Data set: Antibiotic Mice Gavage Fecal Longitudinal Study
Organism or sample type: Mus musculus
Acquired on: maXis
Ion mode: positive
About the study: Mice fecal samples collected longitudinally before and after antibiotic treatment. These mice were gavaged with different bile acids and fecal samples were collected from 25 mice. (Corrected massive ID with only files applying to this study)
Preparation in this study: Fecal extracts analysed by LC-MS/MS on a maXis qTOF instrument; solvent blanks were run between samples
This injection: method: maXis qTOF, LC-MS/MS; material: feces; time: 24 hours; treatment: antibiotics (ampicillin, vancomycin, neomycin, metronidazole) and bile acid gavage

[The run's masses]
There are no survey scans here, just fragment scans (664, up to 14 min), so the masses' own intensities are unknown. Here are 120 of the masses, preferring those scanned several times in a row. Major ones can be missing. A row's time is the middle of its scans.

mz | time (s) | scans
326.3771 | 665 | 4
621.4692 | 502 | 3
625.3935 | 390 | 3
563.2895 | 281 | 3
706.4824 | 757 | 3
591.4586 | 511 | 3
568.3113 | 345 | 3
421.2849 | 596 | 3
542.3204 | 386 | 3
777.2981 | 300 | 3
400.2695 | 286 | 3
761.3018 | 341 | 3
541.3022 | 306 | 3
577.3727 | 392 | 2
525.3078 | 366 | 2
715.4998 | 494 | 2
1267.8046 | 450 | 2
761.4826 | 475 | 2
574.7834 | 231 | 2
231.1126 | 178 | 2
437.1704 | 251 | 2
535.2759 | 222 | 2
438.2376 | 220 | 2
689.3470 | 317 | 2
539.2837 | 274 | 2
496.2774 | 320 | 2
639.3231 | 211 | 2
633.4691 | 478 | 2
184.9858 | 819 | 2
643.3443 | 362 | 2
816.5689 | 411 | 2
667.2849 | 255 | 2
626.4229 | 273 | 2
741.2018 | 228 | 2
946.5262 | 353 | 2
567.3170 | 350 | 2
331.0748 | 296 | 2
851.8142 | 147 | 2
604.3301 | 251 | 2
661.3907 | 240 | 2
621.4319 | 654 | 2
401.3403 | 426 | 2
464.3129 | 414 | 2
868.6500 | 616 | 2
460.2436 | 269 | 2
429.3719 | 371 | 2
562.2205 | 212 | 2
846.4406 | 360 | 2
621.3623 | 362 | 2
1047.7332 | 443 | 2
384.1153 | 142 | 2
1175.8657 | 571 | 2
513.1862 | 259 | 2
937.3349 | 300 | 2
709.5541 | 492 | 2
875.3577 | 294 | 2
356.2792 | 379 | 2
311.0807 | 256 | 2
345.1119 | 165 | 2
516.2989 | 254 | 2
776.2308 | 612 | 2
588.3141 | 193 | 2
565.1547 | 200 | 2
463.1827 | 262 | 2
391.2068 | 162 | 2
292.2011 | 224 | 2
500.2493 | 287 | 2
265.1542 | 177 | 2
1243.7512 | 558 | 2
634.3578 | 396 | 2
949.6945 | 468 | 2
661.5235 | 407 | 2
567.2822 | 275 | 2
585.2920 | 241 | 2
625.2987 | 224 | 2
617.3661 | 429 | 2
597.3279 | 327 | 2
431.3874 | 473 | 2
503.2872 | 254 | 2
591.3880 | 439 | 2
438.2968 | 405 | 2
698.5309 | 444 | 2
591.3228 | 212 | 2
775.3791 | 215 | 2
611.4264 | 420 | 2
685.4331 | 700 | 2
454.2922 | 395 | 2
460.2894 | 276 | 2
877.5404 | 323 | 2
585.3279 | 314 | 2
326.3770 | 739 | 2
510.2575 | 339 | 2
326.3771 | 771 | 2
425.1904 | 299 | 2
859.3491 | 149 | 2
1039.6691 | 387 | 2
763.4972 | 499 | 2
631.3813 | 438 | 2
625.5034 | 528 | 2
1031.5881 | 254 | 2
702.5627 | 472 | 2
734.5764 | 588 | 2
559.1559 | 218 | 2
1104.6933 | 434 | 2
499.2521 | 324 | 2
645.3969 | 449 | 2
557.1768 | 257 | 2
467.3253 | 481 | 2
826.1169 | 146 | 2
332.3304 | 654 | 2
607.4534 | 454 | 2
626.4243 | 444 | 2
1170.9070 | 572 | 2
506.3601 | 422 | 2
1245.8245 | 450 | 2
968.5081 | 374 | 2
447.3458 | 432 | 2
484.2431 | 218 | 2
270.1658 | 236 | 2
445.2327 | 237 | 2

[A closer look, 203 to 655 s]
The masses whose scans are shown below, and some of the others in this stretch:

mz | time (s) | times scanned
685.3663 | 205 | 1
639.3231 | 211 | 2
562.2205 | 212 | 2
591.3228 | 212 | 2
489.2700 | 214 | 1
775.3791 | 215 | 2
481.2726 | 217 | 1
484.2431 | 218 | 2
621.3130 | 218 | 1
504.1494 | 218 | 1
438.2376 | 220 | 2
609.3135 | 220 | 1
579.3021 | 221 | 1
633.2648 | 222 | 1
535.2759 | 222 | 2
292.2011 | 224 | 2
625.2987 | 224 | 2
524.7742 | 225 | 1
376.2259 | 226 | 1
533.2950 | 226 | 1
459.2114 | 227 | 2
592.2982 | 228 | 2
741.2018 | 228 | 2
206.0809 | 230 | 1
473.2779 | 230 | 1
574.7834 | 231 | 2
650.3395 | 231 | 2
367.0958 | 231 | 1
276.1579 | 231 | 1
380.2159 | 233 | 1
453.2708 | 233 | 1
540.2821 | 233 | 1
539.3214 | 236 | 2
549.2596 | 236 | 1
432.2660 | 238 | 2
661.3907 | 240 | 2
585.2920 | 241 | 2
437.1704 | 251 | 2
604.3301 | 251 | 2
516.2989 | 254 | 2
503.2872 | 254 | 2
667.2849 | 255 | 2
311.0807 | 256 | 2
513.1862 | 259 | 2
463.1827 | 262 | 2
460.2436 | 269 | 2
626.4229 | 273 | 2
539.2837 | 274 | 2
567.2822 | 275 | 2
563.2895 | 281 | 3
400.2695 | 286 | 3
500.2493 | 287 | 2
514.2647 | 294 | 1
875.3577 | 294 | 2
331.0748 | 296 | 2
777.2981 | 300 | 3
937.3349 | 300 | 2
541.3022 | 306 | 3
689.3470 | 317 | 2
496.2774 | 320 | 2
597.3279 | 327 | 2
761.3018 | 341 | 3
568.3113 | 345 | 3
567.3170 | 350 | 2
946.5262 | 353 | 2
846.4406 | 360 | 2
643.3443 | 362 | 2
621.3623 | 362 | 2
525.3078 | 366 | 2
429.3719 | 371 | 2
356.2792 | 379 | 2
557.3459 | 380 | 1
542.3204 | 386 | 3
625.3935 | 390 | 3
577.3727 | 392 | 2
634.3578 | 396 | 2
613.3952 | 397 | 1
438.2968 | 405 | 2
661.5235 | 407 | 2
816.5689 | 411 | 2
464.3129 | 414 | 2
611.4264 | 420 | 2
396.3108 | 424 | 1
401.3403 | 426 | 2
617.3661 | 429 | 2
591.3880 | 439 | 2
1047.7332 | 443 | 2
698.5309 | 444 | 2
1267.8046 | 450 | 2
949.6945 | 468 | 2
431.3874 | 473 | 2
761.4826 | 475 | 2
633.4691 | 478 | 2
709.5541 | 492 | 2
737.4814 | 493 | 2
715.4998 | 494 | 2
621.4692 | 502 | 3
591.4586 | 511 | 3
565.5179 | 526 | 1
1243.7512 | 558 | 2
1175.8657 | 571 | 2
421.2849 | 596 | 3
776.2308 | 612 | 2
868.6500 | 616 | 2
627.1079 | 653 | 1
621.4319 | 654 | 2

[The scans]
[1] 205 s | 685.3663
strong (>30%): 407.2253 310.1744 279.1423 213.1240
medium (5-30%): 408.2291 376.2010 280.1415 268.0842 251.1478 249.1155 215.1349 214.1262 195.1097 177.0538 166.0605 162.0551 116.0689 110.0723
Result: Unassigned.

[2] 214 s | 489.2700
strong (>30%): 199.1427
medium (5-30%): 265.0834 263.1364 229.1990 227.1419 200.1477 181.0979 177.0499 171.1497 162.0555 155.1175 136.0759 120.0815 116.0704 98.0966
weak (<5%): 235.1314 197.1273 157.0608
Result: Best ion formula, uncertain: C25H37N4O6+. Estimated probability 0.50.
Peak formulas, by exact mass: 98.0966 C6H12N+; 116.0704 C5H10NO2+; 120.0815 C8H10N+; 136.0759 C8H10NO+; 155.1175 C8H15N2O+; 157.0608 C6H9N2O3+; 162.0555 C9H8NO2+; 171.1497 C9H19N2O+; 177.0499 C5H9N2O5+; 197.1273 C10H17N2O2+; 199.1427 C10H19N2O2+; 227.1419 C16H19O+

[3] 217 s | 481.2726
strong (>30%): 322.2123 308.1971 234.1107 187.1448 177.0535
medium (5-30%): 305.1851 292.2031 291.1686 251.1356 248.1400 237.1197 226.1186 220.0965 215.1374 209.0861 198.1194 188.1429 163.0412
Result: No annotation.

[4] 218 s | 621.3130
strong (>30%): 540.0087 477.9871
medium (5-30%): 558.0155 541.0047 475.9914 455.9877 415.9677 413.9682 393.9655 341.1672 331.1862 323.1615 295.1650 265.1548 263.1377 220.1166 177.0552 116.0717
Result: Best ion formula, uncertain: C30H45N4O10+. Another ion of the same compound would help confirm this. Much of the strong signal is not assigned to this ion.

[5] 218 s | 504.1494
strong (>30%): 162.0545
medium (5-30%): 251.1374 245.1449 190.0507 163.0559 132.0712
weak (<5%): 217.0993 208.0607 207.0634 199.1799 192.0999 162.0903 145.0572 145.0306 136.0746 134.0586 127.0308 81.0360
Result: Best ion formula, uncertain: C24H26NO11+. This scan alone may not settle the call. Estimated probability 0.79.
Peak formulas, by exact mass: 162.0545 C9H8NO2+; 208.0607 C10H10NO4+

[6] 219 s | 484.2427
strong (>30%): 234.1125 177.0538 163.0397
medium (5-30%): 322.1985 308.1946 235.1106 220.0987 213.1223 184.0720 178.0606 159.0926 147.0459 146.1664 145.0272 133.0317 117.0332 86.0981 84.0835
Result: Likely Caffeoyl,feruloyl-spermidine, COc1cc(C=CC(=O)NCCCCNCCCNC(=O)C=Cc2ccc(O)c(O)c2)ccc1O or a close isomer (C26H33N3O6, [M+H]+). Estimated probability 0.76.
Chance of each structure for C26H33N3O6 [M+H]+: Caffeoyl,feruloyl-spermidine, COc1cc(C=CC(=O)NCCCCNCCCNC(=O)C=Cc2ccc(O)c(O)c2)ccc1O 19%; COc1cc(C=CC(=O)NCCCNCCCCNC(=O)C=Cc2ccc(O)c(O)c2)ccc1O (in silico) 3%; none of these 78%
Peak formulas, by exact mass: 117.0332 C8H5O+; 145.0272 C9H5O2+; 177.0538 C10H9O3+; 178.0606 C8H8N3O2+; 184.0720 C7H10N3O3+; 213.1223 C10H17N2O3+; 234.1125 C13H16NO3+; 235.1106 C17H15O+

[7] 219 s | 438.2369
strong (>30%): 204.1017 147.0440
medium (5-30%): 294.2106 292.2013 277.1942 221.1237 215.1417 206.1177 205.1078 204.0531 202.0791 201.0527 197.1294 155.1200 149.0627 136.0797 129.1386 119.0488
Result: [M+H]+ of C25H31N3O4; best candidate, uncertain: Dicoumaroyl Spermidine, O=C(C=Cc1ccc(O)cc1)NCCCCNCCCNC(=O)C=Cc1ccc(O)cc1. Estimated probability 0.69.
Chance of each structure for C25H31N3O4 [M+H]+: Dicoumaroyl Spermidine, O=C(C=Cc1ccc(O)cc1)NCCCCNCCCNC(=O)C=Cc1ccc(O)cc1 69%; O=C1CC(c2ccc(O)cc2)NCCCN(C(=O)C=Cc2ccc(O)cc2)CCCCN1 7%; none of these 24%
Peak formulas, by exact mass: 119.0488 C8H7O+; 129.1386 C7H17N2+; 147.0440 C9H7O2+; 204.1017 C12H14NO2+; 206.1177 C12H16NO2+; 215.1417 C15H19O+; 277.1942 C21H25+; 292.2013 C16H26N3O2+

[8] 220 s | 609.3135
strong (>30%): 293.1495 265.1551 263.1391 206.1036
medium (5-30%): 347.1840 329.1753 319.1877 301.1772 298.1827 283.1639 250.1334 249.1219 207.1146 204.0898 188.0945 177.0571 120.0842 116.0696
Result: Ion C29H45N4O10+, likely [M+H]+ of C29H44N4O10; structure open. This scan alone may not settle the call. Estimated probability 0.76.
Peak formulas, by exact mass: 116.0696 C5H10NO2+; 177.0571 C13H7N+•; 188.0945 C11H12N2O+•; 204.0898 C11H12N2O2+•; 206.1036 C11H14N2O2+•; 249.1219 C13H17N2O3+; 250.1334 C16H16N3+; 263.1391 C14H19N2O3+; 265.1551 C14H21N2O3+; 283.1639 C14H23N2O4+; 293.1495 C15H21N2O4+; 301.1772 C17H23N3O2+•; 319.1877 C17H25N3O3+•; 347.1840 C20H27O5+

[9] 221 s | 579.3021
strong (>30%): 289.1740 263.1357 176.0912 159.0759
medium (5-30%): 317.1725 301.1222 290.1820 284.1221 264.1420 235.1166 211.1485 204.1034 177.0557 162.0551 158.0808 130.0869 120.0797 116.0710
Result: Low-mass fragments fit 159.0759 C6H11N2O3+, 158.0808 C7H12NO3+, 116.0710 C5H10NO2+.

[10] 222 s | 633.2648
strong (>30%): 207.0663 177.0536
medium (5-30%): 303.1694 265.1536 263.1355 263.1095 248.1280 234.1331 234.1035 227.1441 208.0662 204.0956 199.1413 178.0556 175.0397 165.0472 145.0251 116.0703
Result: Ion C31H41N2O12+, likely [M+H]+ of C31H40N2O12; structure open. This scan alone may not settle the call. Estimated probability 0.92.
Peak formulas, by exact mass: 116.0703 C5H10NO2+; 177.0536 C10H9O3+; 234.1331 C10H20NO5+; 248.1280 C14H18NO3+; 265.1536 C14H21N2O3+; 303.1694 C17H23N2O3+

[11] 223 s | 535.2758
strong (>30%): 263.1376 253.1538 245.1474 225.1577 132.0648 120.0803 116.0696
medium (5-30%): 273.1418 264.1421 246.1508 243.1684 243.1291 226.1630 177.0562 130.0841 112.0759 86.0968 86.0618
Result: Ion C26H39N4O8+, likely [M+H]+ of C26H38N4O8; structure open. Estimated probability 0.91.
Peak formulas, by exact mass: 86.0968 C5H12N+; 112.0759 C6H10NO+; 116.0696 C5H10NO2+; 120.0803 C8H10N+; 132.0648 C5H10NO3+; 243.1291 C6H19N4O6+; 253.1538 C13H21N2O3+; 263.1376 C14H19N2O3+

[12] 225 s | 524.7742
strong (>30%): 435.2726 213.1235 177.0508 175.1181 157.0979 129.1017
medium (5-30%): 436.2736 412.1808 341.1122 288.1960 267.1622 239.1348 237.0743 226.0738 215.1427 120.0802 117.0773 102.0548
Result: Low-mass fragments fit 120.0802 C8H10N+, 102.0548 C4H8NO2+.

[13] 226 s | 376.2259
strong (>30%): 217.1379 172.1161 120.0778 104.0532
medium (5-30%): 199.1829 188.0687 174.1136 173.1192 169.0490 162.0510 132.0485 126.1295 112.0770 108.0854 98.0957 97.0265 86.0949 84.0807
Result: Low-mass fragments fit 98.0957 C6H12N+, 84.0807 C5H10N+.

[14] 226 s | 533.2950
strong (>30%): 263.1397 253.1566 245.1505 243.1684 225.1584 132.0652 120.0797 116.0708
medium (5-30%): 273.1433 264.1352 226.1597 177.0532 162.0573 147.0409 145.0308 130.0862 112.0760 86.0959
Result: Ion C27H41N4O7+, likely [M+H]+ of C27H40N4O7; structure open. Estimated probability 0.71.
Peak formulas, by exact mass: 86.0959 C5H12N+; 112.0760 C6H10NO+; 116.0708 C5H10NO2+; 120.0797 C8H10N+; 130.0862 C6H12NO2+; 132.0652 C5H10NO3+; 177.0532 C8H7N3O2+•; 225.1584 C12H21N2O2+; 253.1566 C16H19N3+•; 264.1352 C15H20O4+•; 273.1433 C12H21N2O5+

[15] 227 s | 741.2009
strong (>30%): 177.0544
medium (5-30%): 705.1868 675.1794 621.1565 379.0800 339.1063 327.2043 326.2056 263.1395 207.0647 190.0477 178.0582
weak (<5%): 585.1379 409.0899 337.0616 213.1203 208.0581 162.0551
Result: Ion formula C36H37O17+; adduct and structure open. Estimated probability 0.92.
Peak formulas, by exact mass: 177.0544 C10H9O3+; 207.0647 C11H11O4+; 337.0616 C8H17O14+; 339.1063 C16H19O8+; 379.0800 C21H15O7+; 409.0899 C22H17O8+; 621.1565 C32H29O13+

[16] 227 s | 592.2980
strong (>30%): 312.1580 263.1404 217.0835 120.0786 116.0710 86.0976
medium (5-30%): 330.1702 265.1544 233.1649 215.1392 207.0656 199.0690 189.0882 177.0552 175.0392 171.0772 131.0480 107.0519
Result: Ion C28H42N5O9+, likely [M+H]+ of C28H41N5O9; structure open. This scan alone may not settle the call. Estimated probability 0.89.
Peak formulas, by exact mass: 116.0710 C5H10NO2+; 131.0480 C9H7O+; 175.0392 C10H7O3+; 177.0552 C10H9O3+; 215.1392 C10H19N2O3+; 217.0835 C11H11N3O2+•; 233.1649 C14H21N2O+; 263.1404 C17H17N3+•; 265.1544 C14H21N2O3+; 312.1580 C19H22NO3+; 330.1702 C19H24NO4+

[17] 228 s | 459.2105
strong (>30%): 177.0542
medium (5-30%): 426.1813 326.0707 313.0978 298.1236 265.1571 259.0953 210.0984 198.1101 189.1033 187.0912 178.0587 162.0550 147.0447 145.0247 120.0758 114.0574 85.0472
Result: Best ion formula, uncertain: C24H31N2O7+. This scan alone may not settle the call. Estimated probability 0.74.
Peak formulas, by exact mass: 145.0247 C4H5N2O4+; 147.0447 C9H7O2+; 162.0550 C9H8NO2+; 177.0542 C10H9O3+; 259.0953 C15H15O4+; 265.1571 C19H21O+

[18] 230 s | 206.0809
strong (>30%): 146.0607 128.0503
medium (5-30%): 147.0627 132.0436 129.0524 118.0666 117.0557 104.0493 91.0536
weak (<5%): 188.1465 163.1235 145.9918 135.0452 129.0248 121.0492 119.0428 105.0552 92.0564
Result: Best ion formula, uncertain: C11H12NO3+. This spectrum alone may not be enough to confirm it.

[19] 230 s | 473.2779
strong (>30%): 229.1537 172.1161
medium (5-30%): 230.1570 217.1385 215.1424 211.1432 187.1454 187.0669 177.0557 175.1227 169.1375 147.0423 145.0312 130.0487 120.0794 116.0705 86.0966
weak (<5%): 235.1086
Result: Low-mass fragments fit 116.0705 C5H10NO2+, 86.0966 C5H12N+.

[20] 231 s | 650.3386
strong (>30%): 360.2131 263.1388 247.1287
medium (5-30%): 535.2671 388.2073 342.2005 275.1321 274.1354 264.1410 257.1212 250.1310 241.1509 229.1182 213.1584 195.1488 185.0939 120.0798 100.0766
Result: Ion C31H48N5O10+, likely [M+H]+ of C31H47N5O10; structure open. Estimated probability 0.78.
Peak formulas, by exact mass: 120.0798 C8H10N+; 185.0939 C11H11N3+•; 195.1488 C11H19N2O+; 229.1182 C10H17N2O4+; 241.1509 C7H21N4O5+; 247.1287 C10H19N2O5+; 263.1388 C14H19N2O3+; 274.1354 C6H20N5O7+; 342.2005 C16H28N3O5+; 360.2131 C16H30N3O6+; 388.2073 C17H30N3O7+; 535.2671 C30H37N3O6+•

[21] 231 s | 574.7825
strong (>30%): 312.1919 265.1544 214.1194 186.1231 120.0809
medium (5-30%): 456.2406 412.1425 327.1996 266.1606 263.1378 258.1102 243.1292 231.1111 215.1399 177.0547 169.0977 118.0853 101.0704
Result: Low-mass fragments fit 120.0809 C8H10N+, 118.0853 C5H12NO2+, 101.0704 C4H9N2O+.

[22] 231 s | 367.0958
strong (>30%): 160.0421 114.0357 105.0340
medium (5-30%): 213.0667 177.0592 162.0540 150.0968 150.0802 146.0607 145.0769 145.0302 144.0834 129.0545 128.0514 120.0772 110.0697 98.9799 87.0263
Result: Best ion formula, uncertain: C16H19N2O6S+. Estimated probability 0.80.
Chance of each structure for C16H18N2O6S [M+H]+: 4-Hydroxypenicillin V, CC1(C)SC2C(NC(=O)COc3ccc(O)cc3)C(=O)N2C1C(=O)O 20%; CC1(C)SC(C(NC(=O)C(=O)c2ccccc2)C(=O)O)NC1C(=O)O (in silico) 12%; none of these 68%
Peak formulas, by exact mass: 87.0263 C4H7S+; 105.0340 C7H5O+; 144.0834 C7H14NS+; 146.0607 C9H8NO+; 160.0421 C6H10NO2S+; 162.0540 C9H8NO2+

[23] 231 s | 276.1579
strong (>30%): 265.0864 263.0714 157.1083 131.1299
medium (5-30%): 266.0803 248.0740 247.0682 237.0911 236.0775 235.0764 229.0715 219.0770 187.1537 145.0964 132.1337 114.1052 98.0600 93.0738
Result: Losses from the precursor: C6H10O5 to 114.1052. Low-mass fragments fit 157.1083 C6H13N4O+, 98.0600 C5H8NO+.

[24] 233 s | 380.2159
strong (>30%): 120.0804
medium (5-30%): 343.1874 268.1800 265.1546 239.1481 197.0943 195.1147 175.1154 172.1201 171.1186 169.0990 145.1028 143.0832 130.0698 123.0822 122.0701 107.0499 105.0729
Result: Ion C19H30N3O5+, likely [M+H]+ of C19H29N3O5; structure open. This scan alone may not settle the call. Estimated probability 0.71.
Peak formulas, by exact mass: 120.0804 C8H10N+; 122.0701 C6H8N3+; 197.0943 C12H11N3+•; 265.1546 C14H21N2O3+; 268.1800 C17H22N3+

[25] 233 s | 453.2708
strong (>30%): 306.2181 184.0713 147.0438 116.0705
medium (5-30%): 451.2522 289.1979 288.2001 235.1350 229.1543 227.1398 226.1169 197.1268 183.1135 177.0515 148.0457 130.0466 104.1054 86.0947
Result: Low-mass fragments fit 116.0705 C5H10NO2+.

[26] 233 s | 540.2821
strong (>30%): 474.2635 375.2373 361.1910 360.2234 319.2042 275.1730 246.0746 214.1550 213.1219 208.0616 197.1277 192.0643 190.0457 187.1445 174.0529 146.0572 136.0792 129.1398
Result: No annotation.

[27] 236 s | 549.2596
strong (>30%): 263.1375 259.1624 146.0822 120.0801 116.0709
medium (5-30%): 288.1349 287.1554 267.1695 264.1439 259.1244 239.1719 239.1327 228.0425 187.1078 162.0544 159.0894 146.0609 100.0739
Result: Low-mass fragments fit 120.0801 C8H10N+, 116.0709 C5H10NO2+.

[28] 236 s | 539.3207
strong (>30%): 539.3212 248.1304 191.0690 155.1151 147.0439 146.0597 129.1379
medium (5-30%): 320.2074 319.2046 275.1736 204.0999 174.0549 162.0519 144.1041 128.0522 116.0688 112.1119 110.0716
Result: Ion C30H43N4O5+, likely [M+H]+ of C30H42N4O5; structure open. This scan alone may not settle the call. Estimated probability 0.71.
Chance of each structure for C30H42N4O5 [M+H]+: COc1ccc(C=CC(=O)N2CCCCNCCCNC(c3ccc(O)cc3)CC(=O)NCCC2)cc1OC (in silico) 10%; none of these 90%
Peak formulas, by exact mass: 110.0716 C5H8N3+; 112.1119 C7H14N+; 129.1379 C7H17N2+; 146.0597 C9H8NO+; 147.0439 C9H7O2+; 174.0549 C10H8NO2+; 191.0690 C11H11O3+; 204.0999 C10H12N4O+•; 248.1304 C17H16N2+•; 275.1736 C16H23N2O2+; 319.2046 C23H27O+; 320.2074 C18H28N2O3+•; 539.3212 C30H43N4O5+ (precursor)

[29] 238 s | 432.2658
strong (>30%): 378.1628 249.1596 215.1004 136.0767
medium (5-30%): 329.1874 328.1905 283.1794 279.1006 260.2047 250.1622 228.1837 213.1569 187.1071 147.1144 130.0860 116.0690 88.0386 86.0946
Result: Low-mass fragments fit 130.0860 C6H12NO2+, 88.0386 C3H6NO2+.

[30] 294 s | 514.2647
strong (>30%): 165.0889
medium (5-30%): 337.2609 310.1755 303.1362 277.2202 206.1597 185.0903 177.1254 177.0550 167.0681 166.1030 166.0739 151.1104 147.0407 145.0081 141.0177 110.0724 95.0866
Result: Not annotated.

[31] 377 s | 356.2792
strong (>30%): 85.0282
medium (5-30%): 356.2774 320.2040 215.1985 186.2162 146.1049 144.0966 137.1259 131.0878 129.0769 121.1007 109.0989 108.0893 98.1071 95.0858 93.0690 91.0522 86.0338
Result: Ion formula C20H38NO4+; adduct and structure open. Estimated probability 0.96.
Peak formulas, by exact mass: 85.0282 C4H5O2+; 93.0690 C7H9+; 95.0858 C7H11+; 121.1007 C9H13+; 356.2774 C20H38NO4+ (precursor)

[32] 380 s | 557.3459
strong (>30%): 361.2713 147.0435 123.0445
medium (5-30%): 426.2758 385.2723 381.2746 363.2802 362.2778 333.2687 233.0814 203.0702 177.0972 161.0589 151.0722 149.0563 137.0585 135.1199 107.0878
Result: Best ion formula, uncertain: C33H49O7+. Estimated probability 0.79.
Peak formulas, by exact mass: 123.0445 C7H7O2+; 137.0585 C8H9O2+; 147.0435 C9H7O2+; 161.0589 C10H9O2+; 203.0702 C12H11O3+; 385.2723 C25H37O3+

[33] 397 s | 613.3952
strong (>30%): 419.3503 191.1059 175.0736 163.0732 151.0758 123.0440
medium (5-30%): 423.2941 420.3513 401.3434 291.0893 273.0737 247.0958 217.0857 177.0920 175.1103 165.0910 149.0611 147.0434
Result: Low-mass fragments fit 165.0910 C10H13O2+, 123.0440 C7H7O2+.

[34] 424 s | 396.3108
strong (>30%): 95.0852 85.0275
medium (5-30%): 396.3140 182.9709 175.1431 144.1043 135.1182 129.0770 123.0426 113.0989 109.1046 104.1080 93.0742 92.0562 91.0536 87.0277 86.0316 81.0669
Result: Ion formula C23H42NO4+; adduct and structure open. Estimated probability 0.98. Class: Fatty Acyls.
Peak formulas, by exact mass: 85.0275 C4H5O2+; 91.0536 C7H7+; 95.0852 C7H11+; 396.3140 C23H42NO4+ (precursor)

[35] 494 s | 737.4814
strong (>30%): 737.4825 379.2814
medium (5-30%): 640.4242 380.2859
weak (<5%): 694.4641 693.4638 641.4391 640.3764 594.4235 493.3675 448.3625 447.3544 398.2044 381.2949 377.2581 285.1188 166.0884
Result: Ion C40H66N4NaO7+, likely [M+Na]+ of C40H66N4O7; structure open. Another ion of the same compound would help confirm this. Estimated probability 0.91.

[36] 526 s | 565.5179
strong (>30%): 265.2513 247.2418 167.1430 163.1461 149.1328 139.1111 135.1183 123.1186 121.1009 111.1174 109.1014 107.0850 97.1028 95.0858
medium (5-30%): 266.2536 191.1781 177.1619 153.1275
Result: Ion formula C36H69O4+; adduct and structure open. Estimated probability 1.00. Class: Fatty Acyls.
Peak formulas, by exact mass: 95.0858 C7H11+; 107.0850 C8H11+; 109.1014 C8H13+; 111.1174 C8H15+; 121.1009 C9H13+; 139.1111 C9H15O+; 149.1328 C11H17+; 153.1275 C10H17O+; 167.1430 C11H19O+; 191.1781 C14H23+; 247.2418 C18H31+; 265.2513 C18H33O+

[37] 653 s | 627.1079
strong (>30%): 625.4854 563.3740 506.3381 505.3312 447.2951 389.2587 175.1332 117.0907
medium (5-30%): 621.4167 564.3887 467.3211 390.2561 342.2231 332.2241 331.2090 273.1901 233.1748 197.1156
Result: Low-mass fragments fit 117.0907 C6H13O2+.

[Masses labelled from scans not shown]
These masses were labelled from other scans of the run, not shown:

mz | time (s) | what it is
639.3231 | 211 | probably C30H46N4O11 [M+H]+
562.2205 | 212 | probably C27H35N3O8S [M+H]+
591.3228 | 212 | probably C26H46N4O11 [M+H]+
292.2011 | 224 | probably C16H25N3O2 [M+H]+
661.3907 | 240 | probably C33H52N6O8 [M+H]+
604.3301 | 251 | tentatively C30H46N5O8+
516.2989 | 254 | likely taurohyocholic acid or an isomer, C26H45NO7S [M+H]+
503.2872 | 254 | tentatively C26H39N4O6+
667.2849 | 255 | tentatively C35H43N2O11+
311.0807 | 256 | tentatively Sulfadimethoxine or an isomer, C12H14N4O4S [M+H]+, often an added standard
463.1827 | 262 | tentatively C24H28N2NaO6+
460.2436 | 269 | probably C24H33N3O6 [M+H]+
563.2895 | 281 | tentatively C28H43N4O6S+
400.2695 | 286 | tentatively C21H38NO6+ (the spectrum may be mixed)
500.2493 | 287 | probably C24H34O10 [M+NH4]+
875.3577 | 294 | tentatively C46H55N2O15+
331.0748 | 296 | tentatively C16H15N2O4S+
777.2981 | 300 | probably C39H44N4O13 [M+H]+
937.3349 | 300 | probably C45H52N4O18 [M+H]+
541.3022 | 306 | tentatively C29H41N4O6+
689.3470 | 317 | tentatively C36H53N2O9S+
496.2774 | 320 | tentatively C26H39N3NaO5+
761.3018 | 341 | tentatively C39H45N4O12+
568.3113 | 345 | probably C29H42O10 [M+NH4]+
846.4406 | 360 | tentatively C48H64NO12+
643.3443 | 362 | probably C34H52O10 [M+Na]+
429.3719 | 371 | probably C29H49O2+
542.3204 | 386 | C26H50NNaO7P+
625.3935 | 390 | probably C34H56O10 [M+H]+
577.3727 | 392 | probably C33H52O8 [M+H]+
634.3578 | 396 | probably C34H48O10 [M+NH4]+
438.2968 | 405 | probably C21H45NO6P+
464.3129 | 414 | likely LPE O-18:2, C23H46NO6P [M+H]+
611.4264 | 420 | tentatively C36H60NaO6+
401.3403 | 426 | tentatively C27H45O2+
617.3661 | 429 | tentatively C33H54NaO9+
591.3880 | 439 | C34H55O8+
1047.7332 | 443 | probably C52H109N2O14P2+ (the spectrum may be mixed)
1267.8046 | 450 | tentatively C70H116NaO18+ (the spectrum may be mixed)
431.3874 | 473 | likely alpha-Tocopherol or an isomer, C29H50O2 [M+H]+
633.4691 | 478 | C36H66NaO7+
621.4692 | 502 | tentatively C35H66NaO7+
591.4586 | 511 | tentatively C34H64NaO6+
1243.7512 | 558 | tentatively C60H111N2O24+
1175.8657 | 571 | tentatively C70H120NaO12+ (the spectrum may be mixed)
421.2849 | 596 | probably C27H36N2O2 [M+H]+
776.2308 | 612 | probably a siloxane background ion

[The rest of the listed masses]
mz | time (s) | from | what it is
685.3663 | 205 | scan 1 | unassigned
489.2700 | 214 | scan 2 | tentatively C25H37N4O6+
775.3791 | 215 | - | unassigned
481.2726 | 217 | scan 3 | unassigned
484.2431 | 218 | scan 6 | likely Caffeoyl,feruloyl-spermidine or an isomer, C26H33N3O6 [M+H]+
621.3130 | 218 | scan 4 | tentatively C30H45N4O10+ (the spectrum may be mixed)
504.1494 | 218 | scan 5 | tentatively C24H26NO11+
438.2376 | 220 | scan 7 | tentatively Dicoumaroyl Spermidine, C25H31N3O4 [M+H]+
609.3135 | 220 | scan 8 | probably C29H44N4O10 [M+H]+
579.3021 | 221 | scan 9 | unassigned
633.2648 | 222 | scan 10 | probably C31H40N2O12 [M+H]+
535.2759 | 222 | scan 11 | probably C26H38N4O8 [M+H]+
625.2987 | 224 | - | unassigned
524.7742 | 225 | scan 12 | unassigned
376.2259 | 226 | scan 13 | unassigned
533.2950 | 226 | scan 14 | probably C27H40N4O7 [M+H]+
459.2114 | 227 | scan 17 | tentatively C24H31N2O7+
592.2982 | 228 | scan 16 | probably C28H41N5O9 [M+H]+
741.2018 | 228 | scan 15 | C36H37O17+
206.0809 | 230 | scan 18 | tentatively C11H12NO3+
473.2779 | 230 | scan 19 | unassigned
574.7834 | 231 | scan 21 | unassigned
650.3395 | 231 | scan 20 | probably C31H47N5O10 [M+H]+
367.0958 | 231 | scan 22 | tentatively C16H19N2O6S+
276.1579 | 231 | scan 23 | unassigned
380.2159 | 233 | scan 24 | probably C19H29N3O5 [M+H]+
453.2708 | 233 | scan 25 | unassigned
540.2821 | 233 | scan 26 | unassigned
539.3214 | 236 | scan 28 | probably C30H42N4O5 [M+H]+
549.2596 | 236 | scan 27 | unassigned
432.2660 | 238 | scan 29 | unassigned
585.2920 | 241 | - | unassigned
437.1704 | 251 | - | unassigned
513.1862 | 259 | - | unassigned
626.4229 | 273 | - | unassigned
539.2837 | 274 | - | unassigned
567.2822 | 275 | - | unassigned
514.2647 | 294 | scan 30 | unassigned
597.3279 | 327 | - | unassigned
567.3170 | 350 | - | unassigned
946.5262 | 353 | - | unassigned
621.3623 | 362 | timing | probably [M+H]+ of the molecule that gives 643.3443 (C34H52O10)
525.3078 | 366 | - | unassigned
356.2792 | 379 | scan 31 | C20H38NO4+
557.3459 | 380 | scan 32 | tentatively C33H49O7+
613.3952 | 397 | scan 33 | unassigned
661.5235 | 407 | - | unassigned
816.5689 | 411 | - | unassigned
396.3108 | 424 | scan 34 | C23H42NO4+
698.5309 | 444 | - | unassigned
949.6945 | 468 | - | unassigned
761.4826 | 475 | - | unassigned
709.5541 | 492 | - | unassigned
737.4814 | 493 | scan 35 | probably C40H66N4O7 [M+Na]+
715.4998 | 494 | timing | probably [M+H]+ of the molecule that gives 737.4814 (C40H66N4O7)
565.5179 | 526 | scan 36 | C36H69O4+
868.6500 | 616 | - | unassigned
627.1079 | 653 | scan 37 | unassigned
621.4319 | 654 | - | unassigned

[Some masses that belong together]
- At 362 s, 2 masses probably come from one molecule, C34H52O10: 643.3443 [M+Na]+ and 621.3623 [M+H]+.
- At 493 s, 2 masses probably come from one molecule, C40H66N4O7: 737.4814 [M+Na]+ and 715.4998 [M+H]+.